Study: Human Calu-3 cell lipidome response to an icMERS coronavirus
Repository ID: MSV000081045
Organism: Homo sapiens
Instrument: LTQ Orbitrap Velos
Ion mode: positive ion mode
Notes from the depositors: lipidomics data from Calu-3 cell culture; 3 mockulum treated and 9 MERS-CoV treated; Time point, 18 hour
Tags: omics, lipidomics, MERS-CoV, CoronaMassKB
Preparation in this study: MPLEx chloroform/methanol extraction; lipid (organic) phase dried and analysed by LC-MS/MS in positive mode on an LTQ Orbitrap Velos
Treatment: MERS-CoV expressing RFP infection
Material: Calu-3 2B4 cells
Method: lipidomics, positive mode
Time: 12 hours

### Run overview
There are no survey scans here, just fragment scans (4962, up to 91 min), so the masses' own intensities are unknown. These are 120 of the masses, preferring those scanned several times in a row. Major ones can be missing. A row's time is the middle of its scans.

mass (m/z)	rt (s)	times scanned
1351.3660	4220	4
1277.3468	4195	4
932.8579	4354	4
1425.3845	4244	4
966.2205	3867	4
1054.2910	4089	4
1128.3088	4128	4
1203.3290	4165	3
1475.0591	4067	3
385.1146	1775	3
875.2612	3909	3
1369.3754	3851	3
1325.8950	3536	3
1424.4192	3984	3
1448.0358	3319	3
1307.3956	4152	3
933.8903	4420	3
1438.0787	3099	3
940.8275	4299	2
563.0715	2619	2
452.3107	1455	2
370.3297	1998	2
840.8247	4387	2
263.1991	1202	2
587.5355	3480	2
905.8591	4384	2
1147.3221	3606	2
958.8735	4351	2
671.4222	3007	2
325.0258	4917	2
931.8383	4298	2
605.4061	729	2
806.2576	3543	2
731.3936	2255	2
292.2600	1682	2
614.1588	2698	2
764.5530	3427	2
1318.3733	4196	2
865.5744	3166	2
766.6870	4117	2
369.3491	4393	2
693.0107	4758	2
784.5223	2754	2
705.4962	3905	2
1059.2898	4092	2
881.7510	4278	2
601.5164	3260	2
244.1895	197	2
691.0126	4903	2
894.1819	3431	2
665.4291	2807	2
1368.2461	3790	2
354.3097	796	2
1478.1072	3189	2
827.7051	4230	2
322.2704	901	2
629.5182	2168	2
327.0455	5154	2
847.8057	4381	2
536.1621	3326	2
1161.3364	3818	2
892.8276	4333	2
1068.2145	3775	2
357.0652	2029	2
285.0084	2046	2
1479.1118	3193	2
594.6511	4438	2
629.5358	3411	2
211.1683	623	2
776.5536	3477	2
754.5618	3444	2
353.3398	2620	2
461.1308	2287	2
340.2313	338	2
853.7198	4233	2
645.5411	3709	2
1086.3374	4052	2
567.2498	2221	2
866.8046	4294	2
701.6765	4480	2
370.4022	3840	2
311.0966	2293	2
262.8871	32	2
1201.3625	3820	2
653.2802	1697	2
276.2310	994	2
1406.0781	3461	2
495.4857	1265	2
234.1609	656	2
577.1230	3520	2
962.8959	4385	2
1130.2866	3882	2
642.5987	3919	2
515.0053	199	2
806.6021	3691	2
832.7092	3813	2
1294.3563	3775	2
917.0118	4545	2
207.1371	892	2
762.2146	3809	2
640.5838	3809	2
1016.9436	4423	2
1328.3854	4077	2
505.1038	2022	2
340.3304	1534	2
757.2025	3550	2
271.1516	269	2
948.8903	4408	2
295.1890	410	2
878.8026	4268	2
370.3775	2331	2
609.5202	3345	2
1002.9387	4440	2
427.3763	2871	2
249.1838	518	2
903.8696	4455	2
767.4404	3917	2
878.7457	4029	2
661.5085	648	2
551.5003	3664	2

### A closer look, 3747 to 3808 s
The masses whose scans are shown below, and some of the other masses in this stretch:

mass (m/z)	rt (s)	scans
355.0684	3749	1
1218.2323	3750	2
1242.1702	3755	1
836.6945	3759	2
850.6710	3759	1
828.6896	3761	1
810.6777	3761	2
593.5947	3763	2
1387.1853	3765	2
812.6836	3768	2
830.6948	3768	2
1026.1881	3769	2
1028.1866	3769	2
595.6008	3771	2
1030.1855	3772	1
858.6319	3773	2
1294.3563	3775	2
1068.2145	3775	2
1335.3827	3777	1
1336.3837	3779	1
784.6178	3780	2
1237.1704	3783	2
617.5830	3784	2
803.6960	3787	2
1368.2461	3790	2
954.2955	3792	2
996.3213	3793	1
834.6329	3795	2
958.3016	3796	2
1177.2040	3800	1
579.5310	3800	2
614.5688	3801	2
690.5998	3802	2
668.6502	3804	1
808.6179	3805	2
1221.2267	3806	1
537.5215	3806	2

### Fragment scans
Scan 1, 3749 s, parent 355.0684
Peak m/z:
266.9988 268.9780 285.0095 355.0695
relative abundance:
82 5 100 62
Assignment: Likely siloxane background ion.

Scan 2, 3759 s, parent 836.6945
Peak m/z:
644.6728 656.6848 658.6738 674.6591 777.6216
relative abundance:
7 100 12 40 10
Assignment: Composition C50H94NO8+; not identified further. A better scan would help confirm this.

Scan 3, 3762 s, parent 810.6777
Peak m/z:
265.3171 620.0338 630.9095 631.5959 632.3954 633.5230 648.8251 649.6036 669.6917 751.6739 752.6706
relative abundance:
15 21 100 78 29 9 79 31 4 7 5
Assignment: Composition C48H92NO8+; not identified further. A better scan would help confirm this. Much of the strong signal is not assigned to this ion.

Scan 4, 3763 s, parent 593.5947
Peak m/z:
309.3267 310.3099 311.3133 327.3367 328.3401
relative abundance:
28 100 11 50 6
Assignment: Likely CCCCCCCCCCCCCCCCCC(=O)NCCNC(=O)CCCCCCCCCCCCCCCCC or a close isomer (C38H76N2O2, [M+H]+). Likely class: Fatty Acyls.

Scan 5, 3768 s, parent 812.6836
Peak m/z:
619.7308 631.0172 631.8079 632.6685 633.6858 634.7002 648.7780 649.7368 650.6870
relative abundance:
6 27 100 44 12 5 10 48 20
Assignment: Tentative composition C48H95NO6P+. Another ion of the same compound would help confirm this. Much of the strong signal is not assigned to this ion.

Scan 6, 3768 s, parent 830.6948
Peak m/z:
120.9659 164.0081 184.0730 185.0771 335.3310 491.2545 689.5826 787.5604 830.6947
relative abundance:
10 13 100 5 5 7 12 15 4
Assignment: Assigned ions: 689.5826 C40H82O6P+, 335.3310 C23H43O+, 184.0730 C5H15NO4P+. Lipid: PC O-40:1 (C48H96NO7P, [M+H]+). Sum composition; the individual chains are not resolved.

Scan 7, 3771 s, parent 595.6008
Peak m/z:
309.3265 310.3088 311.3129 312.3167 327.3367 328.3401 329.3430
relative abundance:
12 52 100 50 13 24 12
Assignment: Tentative composition C38H77N2O2+. What was isolated is the M+2 isotope of that ion.

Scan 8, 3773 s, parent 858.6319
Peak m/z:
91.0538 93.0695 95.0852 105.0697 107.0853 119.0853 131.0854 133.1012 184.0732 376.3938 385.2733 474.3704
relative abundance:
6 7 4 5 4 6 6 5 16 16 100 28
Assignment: Assigned product ions: 474.3704 C26H53NO4P+, 385.2733 C25H37O3+, 184.0732 C5H15NO4P+. Composition C51H89NO7P+; not identified further. Likely class: Glycerophospholipids.

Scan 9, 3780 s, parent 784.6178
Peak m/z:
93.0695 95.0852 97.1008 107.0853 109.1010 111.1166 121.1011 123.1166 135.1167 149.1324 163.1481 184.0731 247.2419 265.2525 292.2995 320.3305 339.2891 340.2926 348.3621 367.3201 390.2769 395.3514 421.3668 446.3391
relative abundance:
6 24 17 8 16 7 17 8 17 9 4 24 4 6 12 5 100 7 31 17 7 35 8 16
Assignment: [M+H]+ of PE O-40:3, C45H86NO7P.

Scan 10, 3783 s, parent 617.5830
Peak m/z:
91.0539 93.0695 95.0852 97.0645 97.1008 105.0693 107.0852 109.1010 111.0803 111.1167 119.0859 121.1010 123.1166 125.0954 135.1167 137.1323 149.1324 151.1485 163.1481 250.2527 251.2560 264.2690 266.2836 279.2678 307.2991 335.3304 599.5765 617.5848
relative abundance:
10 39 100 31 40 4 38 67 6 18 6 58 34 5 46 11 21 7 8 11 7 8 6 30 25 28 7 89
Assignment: Tentative composition C41H77O3+. A better scan would help confirm this.

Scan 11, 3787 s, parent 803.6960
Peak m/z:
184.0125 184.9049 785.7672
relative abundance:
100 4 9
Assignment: [M+H]+ of SM 41:0;O2, C46H95N2O6P. A better scan would help confirm this.

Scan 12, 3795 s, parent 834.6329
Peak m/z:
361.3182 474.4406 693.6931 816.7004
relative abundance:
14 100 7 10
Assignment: Tentative composition C49H89NO7P+. A better scan would help confirm this.

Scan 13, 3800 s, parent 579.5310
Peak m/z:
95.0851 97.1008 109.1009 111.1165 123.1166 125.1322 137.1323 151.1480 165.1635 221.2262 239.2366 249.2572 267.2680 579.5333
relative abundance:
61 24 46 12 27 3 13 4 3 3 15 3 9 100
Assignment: Composition C37H71O4+; not identified further.

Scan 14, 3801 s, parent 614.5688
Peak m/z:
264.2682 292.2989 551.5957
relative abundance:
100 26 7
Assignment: Composition C37H76NO5+; not identified further. Likely class: Glycerolipids. A better scan would help confirm this.

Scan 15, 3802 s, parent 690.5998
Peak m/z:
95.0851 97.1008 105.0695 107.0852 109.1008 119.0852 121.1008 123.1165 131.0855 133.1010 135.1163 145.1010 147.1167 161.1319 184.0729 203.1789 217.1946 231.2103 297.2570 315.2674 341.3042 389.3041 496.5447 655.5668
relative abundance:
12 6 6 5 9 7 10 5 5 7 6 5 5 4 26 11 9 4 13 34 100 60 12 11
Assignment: Peaks explained: 389.3041 C25H41O3+, 341.3042 C21H41O3+. DG 18:0_22:4, C43H76O5, [M+NH4]+; diacylglycerol by its class-specific fragments. Double-bond positions are not determined.

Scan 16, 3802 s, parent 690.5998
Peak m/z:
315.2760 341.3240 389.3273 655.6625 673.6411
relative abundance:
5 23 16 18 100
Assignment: Composition C43H80NO5+; not identified further. A better scan would help confirm this. Much of the strong signal is not assigned to this ion.

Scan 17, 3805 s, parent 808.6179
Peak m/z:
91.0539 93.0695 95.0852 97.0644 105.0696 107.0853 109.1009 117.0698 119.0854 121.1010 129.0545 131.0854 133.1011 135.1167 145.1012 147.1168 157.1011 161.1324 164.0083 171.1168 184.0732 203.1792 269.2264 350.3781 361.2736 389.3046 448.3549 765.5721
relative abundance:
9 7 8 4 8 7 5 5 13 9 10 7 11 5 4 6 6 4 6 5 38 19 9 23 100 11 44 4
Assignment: Composition C47H87NO7P+; not identified further. Likely class: Glycerophospholipids.

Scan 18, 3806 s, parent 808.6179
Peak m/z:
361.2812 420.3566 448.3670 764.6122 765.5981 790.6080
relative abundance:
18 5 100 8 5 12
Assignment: Tentative composition C47H87NO7P+.

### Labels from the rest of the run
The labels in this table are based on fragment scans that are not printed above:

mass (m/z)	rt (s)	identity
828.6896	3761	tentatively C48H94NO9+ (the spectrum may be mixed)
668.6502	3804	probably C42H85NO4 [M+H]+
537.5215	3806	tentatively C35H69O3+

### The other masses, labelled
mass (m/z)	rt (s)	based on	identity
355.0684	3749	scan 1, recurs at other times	probably a siloxane background ion (perhaps background, or a peak's tail)
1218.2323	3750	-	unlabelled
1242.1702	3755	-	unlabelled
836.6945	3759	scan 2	probably C50H94NO8+
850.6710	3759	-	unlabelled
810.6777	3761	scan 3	probably C48H92NO8+ (the spectrum may be mixed)
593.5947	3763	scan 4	likely CCCCCCCCCCCCCCCCCC(=O)NCCNC(=O)CCCCCCCCCCCCCCCCC or an isomer, C38H76N2O2 [M+H]+, usually a lab contaminant
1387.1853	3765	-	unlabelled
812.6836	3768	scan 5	tentatively C48H95NO6P+ (the spectrum may be mixed)
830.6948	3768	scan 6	PC O-40:1, C48H96NO7P [M+H]+
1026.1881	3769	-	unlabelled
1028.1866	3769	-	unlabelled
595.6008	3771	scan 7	perhaps an isotope peak of C38H77N2O2+
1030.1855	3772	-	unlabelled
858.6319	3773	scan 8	C51H89NO7P+
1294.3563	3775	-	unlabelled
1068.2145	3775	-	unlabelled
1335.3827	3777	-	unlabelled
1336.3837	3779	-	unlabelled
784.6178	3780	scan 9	PE O-40:3, C45H86NO7P [M+H]+
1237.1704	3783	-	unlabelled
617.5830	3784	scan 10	tentatively C41H77O3+
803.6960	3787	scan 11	likely SM 41:0;O2, C46H95N2O6P [M+H]+
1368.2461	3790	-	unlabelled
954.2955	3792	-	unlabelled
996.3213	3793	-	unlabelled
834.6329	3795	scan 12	tentatively C49H89NO7P+
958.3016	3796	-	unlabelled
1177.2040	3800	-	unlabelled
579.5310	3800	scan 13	C37H71O4+
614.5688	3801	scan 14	probably C37H76NO5+
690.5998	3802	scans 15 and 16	DG 18:0_22:4, C43H76O5 [M+NH4]+
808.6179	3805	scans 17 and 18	C47H87NO7P+
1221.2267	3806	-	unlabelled